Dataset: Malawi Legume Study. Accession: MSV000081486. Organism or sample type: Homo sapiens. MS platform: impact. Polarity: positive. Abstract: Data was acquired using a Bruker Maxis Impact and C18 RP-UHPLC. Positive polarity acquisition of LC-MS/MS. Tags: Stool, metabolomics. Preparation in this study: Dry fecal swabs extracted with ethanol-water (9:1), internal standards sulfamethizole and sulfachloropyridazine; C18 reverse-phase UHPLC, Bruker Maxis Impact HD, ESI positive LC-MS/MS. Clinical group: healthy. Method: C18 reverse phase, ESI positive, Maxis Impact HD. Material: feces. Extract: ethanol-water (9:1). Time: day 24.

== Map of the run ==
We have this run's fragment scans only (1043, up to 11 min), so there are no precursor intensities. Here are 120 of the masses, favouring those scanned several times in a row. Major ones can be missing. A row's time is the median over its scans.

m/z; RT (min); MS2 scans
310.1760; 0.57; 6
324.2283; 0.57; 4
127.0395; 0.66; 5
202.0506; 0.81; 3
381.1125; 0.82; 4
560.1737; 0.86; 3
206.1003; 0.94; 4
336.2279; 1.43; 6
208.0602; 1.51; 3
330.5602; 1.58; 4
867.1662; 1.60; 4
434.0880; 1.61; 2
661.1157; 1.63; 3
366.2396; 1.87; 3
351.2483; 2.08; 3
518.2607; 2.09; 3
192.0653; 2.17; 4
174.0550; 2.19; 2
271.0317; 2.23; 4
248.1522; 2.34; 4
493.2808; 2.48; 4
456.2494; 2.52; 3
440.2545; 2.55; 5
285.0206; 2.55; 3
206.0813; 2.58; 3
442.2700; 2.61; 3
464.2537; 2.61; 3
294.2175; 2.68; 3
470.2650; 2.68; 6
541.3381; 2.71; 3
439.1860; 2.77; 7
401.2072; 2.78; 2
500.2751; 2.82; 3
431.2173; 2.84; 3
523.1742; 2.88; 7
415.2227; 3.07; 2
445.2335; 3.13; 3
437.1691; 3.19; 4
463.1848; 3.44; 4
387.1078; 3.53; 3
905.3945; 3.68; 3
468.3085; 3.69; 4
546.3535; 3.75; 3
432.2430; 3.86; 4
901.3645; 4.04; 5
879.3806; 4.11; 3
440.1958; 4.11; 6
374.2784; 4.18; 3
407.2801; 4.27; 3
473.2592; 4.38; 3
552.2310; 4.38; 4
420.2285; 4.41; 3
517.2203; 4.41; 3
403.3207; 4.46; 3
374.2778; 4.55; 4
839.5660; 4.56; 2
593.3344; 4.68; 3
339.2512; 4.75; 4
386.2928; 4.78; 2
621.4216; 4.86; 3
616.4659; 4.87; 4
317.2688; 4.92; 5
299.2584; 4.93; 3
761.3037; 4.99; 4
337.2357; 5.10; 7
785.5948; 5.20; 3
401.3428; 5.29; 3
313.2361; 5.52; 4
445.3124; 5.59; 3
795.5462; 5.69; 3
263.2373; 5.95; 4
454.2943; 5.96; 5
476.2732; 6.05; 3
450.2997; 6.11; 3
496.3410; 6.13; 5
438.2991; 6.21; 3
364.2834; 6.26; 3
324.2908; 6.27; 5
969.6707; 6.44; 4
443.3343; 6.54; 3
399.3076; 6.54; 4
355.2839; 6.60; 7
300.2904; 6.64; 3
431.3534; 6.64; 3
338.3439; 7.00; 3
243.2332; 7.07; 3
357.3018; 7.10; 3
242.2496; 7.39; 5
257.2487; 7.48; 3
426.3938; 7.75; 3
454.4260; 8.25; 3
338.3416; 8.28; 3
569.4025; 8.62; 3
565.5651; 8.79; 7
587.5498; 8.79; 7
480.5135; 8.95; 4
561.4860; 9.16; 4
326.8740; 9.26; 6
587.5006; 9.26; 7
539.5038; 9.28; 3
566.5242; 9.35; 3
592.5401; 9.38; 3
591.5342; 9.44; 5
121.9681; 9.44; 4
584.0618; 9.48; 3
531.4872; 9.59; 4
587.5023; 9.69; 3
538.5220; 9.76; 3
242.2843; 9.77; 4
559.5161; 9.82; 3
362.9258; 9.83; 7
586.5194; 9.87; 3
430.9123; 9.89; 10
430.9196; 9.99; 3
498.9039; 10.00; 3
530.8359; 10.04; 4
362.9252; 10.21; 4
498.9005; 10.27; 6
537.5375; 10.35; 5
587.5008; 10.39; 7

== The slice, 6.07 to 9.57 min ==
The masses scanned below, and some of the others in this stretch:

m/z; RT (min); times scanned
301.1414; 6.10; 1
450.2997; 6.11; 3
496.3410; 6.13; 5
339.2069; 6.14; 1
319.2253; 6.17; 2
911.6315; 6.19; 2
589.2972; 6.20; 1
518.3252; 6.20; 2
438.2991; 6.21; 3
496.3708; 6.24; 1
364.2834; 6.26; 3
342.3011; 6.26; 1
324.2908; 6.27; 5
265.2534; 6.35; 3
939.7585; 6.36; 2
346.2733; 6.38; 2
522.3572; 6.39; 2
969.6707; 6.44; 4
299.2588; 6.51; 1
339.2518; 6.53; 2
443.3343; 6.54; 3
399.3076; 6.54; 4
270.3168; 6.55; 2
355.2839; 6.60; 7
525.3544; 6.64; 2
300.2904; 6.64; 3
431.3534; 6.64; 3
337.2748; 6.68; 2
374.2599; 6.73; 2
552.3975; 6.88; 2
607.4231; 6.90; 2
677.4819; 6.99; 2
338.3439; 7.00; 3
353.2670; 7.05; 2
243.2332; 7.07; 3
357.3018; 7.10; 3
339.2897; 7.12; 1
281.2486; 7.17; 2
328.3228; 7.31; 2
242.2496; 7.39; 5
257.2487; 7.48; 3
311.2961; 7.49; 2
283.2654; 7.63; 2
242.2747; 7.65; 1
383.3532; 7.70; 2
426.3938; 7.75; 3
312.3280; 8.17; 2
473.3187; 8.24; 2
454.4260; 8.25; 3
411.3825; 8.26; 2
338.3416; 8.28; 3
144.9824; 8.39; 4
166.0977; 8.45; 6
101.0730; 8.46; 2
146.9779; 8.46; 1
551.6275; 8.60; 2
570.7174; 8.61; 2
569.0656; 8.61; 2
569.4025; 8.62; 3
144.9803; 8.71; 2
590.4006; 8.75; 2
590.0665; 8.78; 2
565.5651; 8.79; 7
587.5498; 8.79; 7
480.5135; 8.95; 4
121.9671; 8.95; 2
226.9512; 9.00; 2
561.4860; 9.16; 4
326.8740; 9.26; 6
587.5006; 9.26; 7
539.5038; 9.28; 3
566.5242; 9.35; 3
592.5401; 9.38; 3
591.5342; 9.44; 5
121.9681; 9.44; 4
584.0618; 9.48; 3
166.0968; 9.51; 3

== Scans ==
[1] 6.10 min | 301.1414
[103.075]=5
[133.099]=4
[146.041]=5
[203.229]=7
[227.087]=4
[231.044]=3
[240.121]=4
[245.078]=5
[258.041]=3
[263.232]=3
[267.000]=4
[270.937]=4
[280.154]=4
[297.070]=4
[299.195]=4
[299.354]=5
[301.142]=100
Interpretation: Tentative composition C16H22NaO4+. A better scan would help confirm this.

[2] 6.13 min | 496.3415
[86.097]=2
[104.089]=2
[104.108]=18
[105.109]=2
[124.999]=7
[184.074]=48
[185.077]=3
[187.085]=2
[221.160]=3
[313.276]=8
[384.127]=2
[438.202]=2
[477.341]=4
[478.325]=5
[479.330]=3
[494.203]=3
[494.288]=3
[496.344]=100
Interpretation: lysophosphatidylcholine; LPC 16:0; C24H50NO7P; [M+H]+. The spectrum gives chain length, not branching or attachment site.
Assigned peaks: 86.097: C5H12N+; 104.108: C5H14NO+; 124.999: C2H6O4P+; 184.074: C5H15NO4P+; 496.344: C24H51NO7P+ precursor

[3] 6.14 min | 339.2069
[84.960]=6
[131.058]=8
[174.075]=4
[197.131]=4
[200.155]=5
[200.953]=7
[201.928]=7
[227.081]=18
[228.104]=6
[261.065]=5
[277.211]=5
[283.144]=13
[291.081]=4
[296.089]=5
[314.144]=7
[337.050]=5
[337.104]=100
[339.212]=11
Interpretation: Tentative composition C21H27N2O2+.

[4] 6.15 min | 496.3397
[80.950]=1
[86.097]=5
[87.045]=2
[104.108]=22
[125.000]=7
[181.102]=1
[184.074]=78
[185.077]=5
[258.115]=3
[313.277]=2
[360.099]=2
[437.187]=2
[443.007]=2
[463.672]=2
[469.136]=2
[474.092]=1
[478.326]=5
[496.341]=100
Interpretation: [M+H]+ of LPC 16:0, C24H50NO7P (rule-based lipid annotation).
Assigned peaks: 86.097: C5H12N+; 104.108: C5H14NO+; 125.000: C2H6O4P+; 184.074: C5H15NO4P+; 478.326: C24H49NO6P+; 496.341: C24H51NO7P+ precursor

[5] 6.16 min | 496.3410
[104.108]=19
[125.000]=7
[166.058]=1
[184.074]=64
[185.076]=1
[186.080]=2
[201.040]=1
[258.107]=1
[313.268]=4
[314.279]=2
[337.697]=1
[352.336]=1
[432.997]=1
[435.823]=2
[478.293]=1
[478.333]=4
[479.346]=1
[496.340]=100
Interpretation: Level 3: LPC 16:0 | C24H50NO7P | [M+H]+. The spectrum gives chain length, not branching or attachment site.
Assigned peaks: 104.108: C5H14NO+; 125.000: C2H6O4P+; 184.074: C5H15NO4P+; 478.333: C24H49NO6P+; 496.340: C24H51NO7P+ precursor

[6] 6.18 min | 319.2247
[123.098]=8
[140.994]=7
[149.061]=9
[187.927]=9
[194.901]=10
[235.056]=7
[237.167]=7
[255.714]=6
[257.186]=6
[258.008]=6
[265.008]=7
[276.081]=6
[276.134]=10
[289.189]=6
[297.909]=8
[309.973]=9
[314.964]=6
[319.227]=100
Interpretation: Tentative composition C20H31O3+. A better scan would help confirm this.

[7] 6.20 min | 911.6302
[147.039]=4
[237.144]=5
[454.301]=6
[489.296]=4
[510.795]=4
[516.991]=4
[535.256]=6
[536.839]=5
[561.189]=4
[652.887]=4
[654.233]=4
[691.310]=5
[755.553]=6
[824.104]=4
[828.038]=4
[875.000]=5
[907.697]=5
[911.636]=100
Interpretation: Ion formula C45H92NaO16+; adduct and structure open. Another ion of the same compound would help confirm this.

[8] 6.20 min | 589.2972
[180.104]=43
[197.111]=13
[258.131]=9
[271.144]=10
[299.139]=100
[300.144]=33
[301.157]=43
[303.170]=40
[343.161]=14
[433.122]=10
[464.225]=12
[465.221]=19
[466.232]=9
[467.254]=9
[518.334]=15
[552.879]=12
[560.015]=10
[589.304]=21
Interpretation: Ion C33H41N4O6+, likely [M+H]+ of C33H40N4O6; structure open. A better scan would help confirm this. Confidence 0.81.
Structure candidates for C33H40N4O6 [M+H]+, most likely first: C=CC1=C(C)C(Cc2[nH]c(Cc3[nH]c(CC4NC(=O)C(C)=C4C=C)c(C)c3CCC(=O)O)c(CCC(=O)O)c2C)NC1=O 17%; other 83%
Assigned peaks: 271.144: C16H19N2O2+; 299.139: C17H19N2O3+; 303.170: C17H23N2O3+; 343.161: C14H23N4O6+; 464.225: C31H30NO3+; 465.221: C30H29N2O3+; 466.232: C26H32N3O5+; 467.254: C27H35N2O5+; 589.304: C33H41N4O6+ precursor

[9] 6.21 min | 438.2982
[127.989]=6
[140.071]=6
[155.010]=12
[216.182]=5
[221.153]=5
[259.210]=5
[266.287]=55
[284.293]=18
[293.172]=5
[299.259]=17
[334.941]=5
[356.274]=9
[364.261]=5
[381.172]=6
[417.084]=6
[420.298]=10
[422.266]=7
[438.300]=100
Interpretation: Tentative composition C21H45NO6P+.

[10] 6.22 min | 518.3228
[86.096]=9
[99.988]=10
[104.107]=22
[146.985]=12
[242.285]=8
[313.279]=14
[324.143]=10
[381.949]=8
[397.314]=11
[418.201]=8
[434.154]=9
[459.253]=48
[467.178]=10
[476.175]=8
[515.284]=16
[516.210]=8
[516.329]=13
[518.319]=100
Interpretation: Appears at about the same time as scan 2, and the two masses fit one molecule, C24H50NO7P, as [M+H]+ there and [M+Na]+ here. The ion is then C24H50NNaO7P+.

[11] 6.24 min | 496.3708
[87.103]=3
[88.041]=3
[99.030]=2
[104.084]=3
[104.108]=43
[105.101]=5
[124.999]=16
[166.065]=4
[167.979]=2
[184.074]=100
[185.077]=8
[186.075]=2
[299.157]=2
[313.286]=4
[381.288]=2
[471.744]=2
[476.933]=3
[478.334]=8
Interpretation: Low-mass fragments fit 105.101 C4H13N2O+, 104.108 C5H14NO+. Commonly read as 104.108 (choline), though other structures fit. No formula scored well. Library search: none.

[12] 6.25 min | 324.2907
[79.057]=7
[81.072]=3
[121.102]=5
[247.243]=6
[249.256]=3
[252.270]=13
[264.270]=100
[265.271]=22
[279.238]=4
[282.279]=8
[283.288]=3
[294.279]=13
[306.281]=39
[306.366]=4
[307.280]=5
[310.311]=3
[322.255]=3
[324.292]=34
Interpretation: Ion formula C20H38NO2+; adduct and structure open. Confidence 1.00.
Assigned peaks: 121.102: C9H13+; 247.243: C18H31+; 252.270: C17H34N+; 264.270: C18H34N+; 282.279: C18H36NO+; 294.279: C19H36NO+; 306.281: C20H36NO+; 324.292: C20H38NO2+ precursor

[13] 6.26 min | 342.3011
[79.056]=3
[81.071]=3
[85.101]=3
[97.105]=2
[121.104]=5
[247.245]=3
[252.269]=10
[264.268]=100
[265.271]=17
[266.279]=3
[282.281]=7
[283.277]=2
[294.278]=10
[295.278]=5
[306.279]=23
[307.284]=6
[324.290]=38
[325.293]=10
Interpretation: Level 3: C20H39NO3 | [M+H]+ | Cer 18:1;O2/2:0 or isomer.
Assigned peaks: 81.071: C6H9+; 252.269: C17H34N+; 264.268: C18H34N+; 282.281: C18H36NO+; 294.278: C19H36NO+; 306.279: C20H36NO+; 324.290: C20H38NO2+

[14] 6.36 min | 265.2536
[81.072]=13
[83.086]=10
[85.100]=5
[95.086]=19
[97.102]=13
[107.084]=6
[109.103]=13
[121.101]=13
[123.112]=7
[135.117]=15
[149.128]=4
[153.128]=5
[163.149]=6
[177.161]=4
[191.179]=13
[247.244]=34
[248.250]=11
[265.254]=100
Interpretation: Ion formula C18H33O+; adduct and structure open. Confidence 1.00. Class: Fatty Acyls.
Assigned peaks: 83.086: C6H11+; 85.100: C6H13+; 95.086: C7H11+; 97.102: C7H13+; 121.101: C9H13+; 135.117: C10H15+; 153.128: C10H17O+; 163.149: C12H19+; 191.179: C14H23+; 247.244: C18H31+; 265.254: C18H33O+ precursor

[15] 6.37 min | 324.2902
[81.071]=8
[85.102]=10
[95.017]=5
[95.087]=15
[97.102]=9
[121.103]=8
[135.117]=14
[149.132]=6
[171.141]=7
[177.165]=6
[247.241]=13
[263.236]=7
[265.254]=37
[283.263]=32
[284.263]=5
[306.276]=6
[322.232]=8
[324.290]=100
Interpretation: Appears at about the same time as scan 13, and together they fit one molecule, C20H39NO3, as [M+H]+ there and [M+H-H2O]+ here. The ion is then C20H38NO2+.
Assigned peaks: 81.071: C6H9+; 85.102: C6H13+; 95.087: C7H11+; 97.102: C7H13+; 135.117: C10H15+; 149.132: C11H17+; 177.165: C13H21+; 247.241: C18H31+; 263.236: C18H31O+; 265.254: C18H33O+; 283.263: C18H35O2+; 324.290: C20H38NO2+ precursor

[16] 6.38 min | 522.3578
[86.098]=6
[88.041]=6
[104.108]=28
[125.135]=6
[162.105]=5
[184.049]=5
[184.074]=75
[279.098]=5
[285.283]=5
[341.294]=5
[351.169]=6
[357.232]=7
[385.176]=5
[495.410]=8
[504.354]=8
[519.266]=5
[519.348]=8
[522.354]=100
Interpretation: LPC 18:1, C26H52NO7P, [M+H]+; lysophosphatidylcholine by its class-specific fragments. Double-bond position and branching are not determined.
Assigned peaks: 104.108: C5H14NO+; 184.074: C5H15NO4P+; 279.098: C11H20O6P+; 522.354: C26H53NO7P+ precursor

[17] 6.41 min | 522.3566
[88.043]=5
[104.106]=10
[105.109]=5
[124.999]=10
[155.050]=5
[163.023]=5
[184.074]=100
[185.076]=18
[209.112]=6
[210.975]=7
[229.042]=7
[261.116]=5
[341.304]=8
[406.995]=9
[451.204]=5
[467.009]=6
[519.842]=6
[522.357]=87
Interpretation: Lipid: LPC 18:1 (C26H52NO7P, [M+H]+).
Assigned peaks: 104.106: C5H14NO+; 124.999: C2H6O4P+; 155.050: C11H7O+; 184.074: C5H15NO4P+; 341.304: C21H41O3+; 522.357: C26H53NO7P+ precursor

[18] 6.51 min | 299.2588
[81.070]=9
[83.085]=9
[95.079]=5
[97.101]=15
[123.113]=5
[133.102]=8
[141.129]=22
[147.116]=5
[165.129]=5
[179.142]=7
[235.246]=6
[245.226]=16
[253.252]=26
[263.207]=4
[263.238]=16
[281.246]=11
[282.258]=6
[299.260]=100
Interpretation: Ion formula C18H35O3+; adduct and structure open. Confidence 1.00.
Assigned peaks: 81.070: C6H9+; 83.085: C6H11+; 97.101: C7H13+; 133.102: C10H13+; 141.129: C9H17O+; 147.116: C11H15+; 245.226: C18H29+; 253.252: C17H33O+; 263.238: C18H31O+; 281.246: C18H33O2+; 299.260: C18H35O3+ precursor

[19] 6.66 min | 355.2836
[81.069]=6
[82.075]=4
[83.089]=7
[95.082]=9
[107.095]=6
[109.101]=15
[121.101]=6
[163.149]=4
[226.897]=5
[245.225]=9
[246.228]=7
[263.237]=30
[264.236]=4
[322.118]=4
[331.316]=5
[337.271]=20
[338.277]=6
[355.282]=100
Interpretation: Ion formula C21H39O4+; adduct and structure open. Confidence 0.98.
Assigned peaks: 81.069: C6H9+; 109.101: C8H13+; 121.101: C9H13+; 163.149: C12H19+; 245.225: C18H29+; 263.237: C18H31O+; 337.271: C21H37O3+

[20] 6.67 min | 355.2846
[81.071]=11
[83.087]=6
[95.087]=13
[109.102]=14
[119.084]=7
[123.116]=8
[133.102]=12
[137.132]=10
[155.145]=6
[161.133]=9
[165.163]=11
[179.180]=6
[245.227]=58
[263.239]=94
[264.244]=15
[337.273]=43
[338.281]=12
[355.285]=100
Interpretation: [M+H]+ of C21H38O4. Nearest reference: MG 18:2; the fit is partial.
Assigned peaks: 81.071: C6H9+; 95.087: C7H11+; 109.102: C8H13+; 123.116: C9H15+; 133.102: C10H13+; 137.132: C10H17+; 161.133: C12H17+; 165.163: C12H21+; 179.180: C13H23+; 245.227: C18H29+; 263.239: C18H31O+; 337.273: C21H37O3+; 355.285: C21H39O4+ precursor

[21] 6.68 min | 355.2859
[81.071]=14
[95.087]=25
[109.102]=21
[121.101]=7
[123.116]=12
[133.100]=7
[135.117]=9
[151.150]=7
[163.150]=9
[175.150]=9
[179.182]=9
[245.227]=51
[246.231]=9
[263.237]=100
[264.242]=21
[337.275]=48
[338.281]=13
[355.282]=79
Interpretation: MG 18:2, C21H38O4, [M+H]+ (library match).
Assigned peaks: 81.071: C6H9+; 95.087: C7H11+; 109.102: C8H13+; 121.101: C9H13+; 123.116: C9H15+; 133.100: C10H13+; 135.117: C10H15+; 245.227: C18H29+; 263.237: C18H31O+; 337.275: C21H37O3+; 355.282: C21H39O4+ precursor

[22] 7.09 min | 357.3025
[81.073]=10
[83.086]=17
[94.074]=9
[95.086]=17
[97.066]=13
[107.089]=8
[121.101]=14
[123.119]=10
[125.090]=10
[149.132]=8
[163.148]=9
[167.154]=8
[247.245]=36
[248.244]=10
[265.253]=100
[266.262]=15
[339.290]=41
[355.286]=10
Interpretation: Ion C21H41O4+, likely [M+H]+ of C21H40O4; structure open. Confidence 0.93.
Assigned peaks: 83.086: C6H11+; 95.086: C7H11+; 97.066: C6H9O+; 121.101: C9H13+; 149.132: C11H17+; 163.148: C12H19+; 265.253: C18H33O+; 339.290: C21H39O3+

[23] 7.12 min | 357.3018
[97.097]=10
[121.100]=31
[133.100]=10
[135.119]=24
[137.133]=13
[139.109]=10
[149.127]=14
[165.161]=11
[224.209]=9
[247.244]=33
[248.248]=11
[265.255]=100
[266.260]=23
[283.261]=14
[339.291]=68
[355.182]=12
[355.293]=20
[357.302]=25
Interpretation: [M+H]+ of C21H40O4. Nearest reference: MG 18:1; the fit is partial. The chain is known only by its carbons and double bonds.
Assigned peaks: 121.100: C9H13+; 137.133: C10H17+; 247.244: C18H31+; 265.255: C18H33O+; 283.261: C18H35O2+; 339.291: C21H39O3+; 357.302: C21H41O4+ precursor

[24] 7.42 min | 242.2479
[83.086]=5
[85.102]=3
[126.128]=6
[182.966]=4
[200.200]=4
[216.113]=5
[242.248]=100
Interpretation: Ion formula C15H32NO+; adduct and structure open. Confidence 0.93.
Assigned peaks: 83.086: C6H11+; 85.102: C6H13+; 126.128: C8H16N+; 200.200: C12H26NO+; 242.248: C15H32NO+ precursor

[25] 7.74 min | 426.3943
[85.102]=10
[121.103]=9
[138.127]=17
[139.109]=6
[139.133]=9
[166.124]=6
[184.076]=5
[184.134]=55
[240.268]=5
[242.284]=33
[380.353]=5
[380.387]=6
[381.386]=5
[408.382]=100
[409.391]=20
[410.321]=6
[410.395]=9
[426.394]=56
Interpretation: Ion C26H52NO3+, likely [M+H]+ of C26H51NO3; structure open. Confidence 0.96. Class: Fatty Acyls.
Structure candidates for C26H51NO3 [M+H]+, most likely first: CCCCCCCCCCCCCCCCNC(=O)CCCCCCCCC(=O)O (in silico) 18%; other 82%
Assigned peaks: 85.102: C6H13+; 138.127: C9H16N+; 166.124: C10H16NO+; 184.134: C10H18NO2+; 240.268: C16H34N+; 242.284: C16H36N+; 380.353: C24H46NO2+; 380.387: C25H50NO+; 408.382: C26H50NO2+; 426.394: C26H52NO3+ precursor

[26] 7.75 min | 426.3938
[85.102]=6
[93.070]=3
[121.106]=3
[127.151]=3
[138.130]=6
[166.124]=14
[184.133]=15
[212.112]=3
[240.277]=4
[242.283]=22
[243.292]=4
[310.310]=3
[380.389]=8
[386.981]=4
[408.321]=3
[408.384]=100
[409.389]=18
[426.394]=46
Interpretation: Ion C26H52NO3+, likely [M+H]+ of C26H51NO3; structure open. Confidence 0.95.
Structure candidates for C26H51NO3 [M+H]+, most likely first: CCCCCCCCCCCCCCCCNC(=O)CCCCCCCCC(=O)O (in silico) 18%; other 82%
Assigned peaks: 85.102: C6H13+; 166.124: C10H16NO+; 184.133: C10H18NO2+; 242.283: C16H36N+; 380.389: C25H50NO+; 408.384: C26H50NO2+; 426.394: C26H52NO3+ precursor

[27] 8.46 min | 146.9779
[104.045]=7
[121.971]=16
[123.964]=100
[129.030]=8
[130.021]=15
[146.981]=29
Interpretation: Likely inorganic or metal-containing ion. Confidence 0.80.

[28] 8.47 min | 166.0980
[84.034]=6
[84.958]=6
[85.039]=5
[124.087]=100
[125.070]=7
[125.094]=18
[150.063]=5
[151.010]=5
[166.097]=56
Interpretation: Ion C8H12N3O+, likely [M+H]+ of C8H11N3O; structure open. Confidence 0.98.
Structure candidates for C8H11N3O [M+H]+, most likely first: N-(4,6-dimethylpyrimidin-2-yl)acetamide, CC(=O)Nc1nc(C)cc(C)n1 5%; N-(2,5-dimethylpyrimidin-4-yl)acetamide, CC(=O)Nc1nc(C)ncc1C (in silico) 5%; other 90%
Assigned peaks: 85.039: C3H5N2O+; 124.087: C6H10N3+; 125.070: C6H9N2O+; 166.097: C8H12N3O+ precursor

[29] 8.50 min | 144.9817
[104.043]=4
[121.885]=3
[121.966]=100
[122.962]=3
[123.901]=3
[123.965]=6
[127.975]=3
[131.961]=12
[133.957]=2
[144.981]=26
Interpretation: Likely inorganic or metal-containing ion. Confidence 0.80.

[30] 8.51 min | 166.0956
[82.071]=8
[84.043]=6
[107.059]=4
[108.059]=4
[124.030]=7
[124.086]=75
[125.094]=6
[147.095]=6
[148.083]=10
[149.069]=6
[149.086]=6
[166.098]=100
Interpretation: Formula candidates: C6H13N3NaO+ 0.25. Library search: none.

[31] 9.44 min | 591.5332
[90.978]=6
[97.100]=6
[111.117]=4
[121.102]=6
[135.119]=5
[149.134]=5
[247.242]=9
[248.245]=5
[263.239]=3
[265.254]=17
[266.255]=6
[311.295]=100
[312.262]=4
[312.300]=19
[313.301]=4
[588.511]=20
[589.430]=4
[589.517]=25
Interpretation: Ion formula C38H71O4+; adduct and structure open. Confidence 0.98.
Assigned peaks: 97.100: C7H13+; 111.117: C8H15+; 121.102: C9H13+; 247.242: C18H31+; 265.254: C18H33O+; 311.295: C20H39O2+

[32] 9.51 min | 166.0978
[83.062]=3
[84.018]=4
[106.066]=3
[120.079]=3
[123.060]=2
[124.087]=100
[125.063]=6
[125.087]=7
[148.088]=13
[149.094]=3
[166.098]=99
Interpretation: Ion C8H12N3O+, likely [M+H]+ of C8H11N3O; structure open. Confidence 0.97.
Structure candidates for C8H11N3O [M+H]+, most likely first: N-(4,6-dimethylpyrimidin-2-yl)acetamide, CC(=O)Nc1nc(C)cc(C)n1 5%; N-(2,5-dimethylpyrimidin-4-yl)acetamide, CC(=O)Nc1nc(C)ncc1C (in silico) 5%; other 90%
Assigned peaks: 124.087: C6H10N3+; 166.098: C8H12N3O+ precursor

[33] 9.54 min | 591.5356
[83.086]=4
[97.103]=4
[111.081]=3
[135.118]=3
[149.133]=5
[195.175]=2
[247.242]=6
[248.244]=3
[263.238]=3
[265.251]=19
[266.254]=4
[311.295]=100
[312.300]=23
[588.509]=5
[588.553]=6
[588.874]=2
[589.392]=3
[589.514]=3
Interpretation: Ion formula C38H71O4+; adduct and structure open. Confidence 0.94.
Assigned peaks: 149.133: C11H17+; 247.242: C18H31+; 265.251: C18H33O+; 311.295: C20H39O2+

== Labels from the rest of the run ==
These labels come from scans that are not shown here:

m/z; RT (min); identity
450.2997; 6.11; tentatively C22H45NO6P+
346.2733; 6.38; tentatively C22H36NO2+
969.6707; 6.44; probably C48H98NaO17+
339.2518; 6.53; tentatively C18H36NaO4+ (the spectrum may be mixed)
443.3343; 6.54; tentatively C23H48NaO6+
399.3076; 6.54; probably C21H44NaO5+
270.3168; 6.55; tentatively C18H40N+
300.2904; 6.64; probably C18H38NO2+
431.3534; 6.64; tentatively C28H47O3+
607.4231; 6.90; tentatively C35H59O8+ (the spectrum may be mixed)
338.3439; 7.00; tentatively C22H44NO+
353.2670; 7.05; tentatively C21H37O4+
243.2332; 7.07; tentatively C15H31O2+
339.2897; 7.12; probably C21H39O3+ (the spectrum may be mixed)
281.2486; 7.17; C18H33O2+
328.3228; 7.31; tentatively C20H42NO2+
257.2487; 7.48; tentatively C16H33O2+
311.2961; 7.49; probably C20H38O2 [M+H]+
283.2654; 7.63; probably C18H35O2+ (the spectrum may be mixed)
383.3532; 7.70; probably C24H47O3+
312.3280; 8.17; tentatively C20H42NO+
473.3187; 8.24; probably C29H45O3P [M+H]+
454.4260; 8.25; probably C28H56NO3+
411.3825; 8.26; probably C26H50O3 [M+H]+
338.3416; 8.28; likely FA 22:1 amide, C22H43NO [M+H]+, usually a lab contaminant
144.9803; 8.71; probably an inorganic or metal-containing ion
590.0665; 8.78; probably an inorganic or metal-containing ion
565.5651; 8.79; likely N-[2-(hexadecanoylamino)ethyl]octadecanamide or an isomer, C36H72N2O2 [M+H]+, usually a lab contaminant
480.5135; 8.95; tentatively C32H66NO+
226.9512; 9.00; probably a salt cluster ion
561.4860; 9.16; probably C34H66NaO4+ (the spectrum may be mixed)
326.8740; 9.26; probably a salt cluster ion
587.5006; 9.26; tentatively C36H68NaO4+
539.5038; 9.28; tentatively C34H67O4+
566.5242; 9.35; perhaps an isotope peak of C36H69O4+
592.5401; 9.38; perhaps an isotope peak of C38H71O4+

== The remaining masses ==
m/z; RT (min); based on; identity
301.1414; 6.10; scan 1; tentatively C16H22NaO4+
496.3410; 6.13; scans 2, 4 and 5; LPC 16:0, C24H50NO7P [M+H]+
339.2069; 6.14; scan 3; tentatively C21H27N2O2+
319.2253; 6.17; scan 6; tentatively C20H31O3+
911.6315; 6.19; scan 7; probably C45H92NaO16+
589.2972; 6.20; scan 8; probably C33H40N4O6 [M+H]+
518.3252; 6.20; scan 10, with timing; probably [M+Na]+ of the molecule that gives 496.3410 (LPC 16:0)
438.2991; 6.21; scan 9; tentatively C21H45NO6P+
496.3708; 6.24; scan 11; no label
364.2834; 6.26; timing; probably [M+Na]+ of the molecule that gives 342.3011 (tentatively Cer 18:1;O2/2:0 or an isomer)
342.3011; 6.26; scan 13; tentatively Cer 18:1;O2/2:0 or an isomer, C20H39NO3 [M+H]+
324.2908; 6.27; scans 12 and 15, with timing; probably [M+H-H2O]+ of the molecule that gives 342.3011 (tentatively Cer 18:1;O2/2:0 or an isomer)
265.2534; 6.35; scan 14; C18H33O+
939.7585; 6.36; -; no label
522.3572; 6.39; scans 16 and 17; LPC 18:1, C26H52NO7P [M+H]+
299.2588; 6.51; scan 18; C18H35O3+
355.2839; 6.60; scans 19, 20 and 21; putatively MG 18:2, C21H38O4 [M+H]+
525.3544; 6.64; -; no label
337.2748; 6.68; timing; probably [M+H-H2O]+ of the molecule that gives 355.2839 (putatively MG 18:2)
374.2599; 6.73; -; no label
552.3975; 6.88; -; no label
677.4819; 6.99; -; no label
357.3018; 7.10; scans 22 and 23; tentatively MG 18:1 or an isomer, C21H40O4 [M+H]+
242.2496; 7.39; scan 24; C15H32NO+
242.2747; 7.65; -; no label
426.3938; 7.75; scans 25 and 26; probably C26H51NO3 [M+H]+
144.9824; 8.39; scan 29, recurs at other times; probably an inorganic or metal-containing ion (perhaps background, or a peak's tail)
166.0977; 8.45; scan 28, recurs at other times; probably C8H11N3O [M+H]+ (perhaps background, or a peak's tail)
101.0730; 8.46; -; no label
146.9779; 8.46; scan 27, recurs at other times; probably an inorganic or metal-containing ion (perhaps background, or a peak's tail)
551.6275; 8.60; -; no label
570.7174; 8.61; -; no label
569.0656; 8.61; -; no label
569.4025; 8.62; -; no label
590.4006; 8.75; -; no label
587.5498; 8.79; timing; probably [M+Na]+ of the molecule that gives 565.5651 (likely N-[2-(hexadecanoylamino)ethyl]octadecanamide or an isomer), usually a lab contaminant
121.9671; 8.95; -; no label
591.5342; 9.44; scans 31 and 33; C38H71O4+
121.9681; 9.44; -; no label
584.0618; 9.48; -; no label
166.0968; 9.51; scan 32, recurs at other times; probably C8H11N3O [M+H]+ (perhaps background, or a peak's tail)

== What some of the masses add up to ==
- At 6.13 min, 2 masses probably come from one molecule, LPC 16:0 (C24H50NO7P): 496.3410 [M+H]+ and 518.3252 [M+Na]+.
- At 6.26 min, 3 masses probably come from one molecule, tentatively Cer 18:1;O2/2:0 or an isomer (C20H39NO3): 342.3011 [M+H]+, 364.2834 [M+Na]+ and 324.2908 [M+H-H2O]+.
- At 6.60 min, 2 masses probably come from one molecule, putatively MG 18:2 (C21H38O4): 355.2839 [M+H]+ and 337.2748 [M+H-H2O]+.
- At 8.79 min, 2 masses probably come from one molecule, likely N-[2-(hexadecanoylamino)ethyl]octadecanamide or an isomer (C36H72N2O2), usually a lab contaminant: 565.5651 [M+H]+ and 587.5498 [M+Na]+.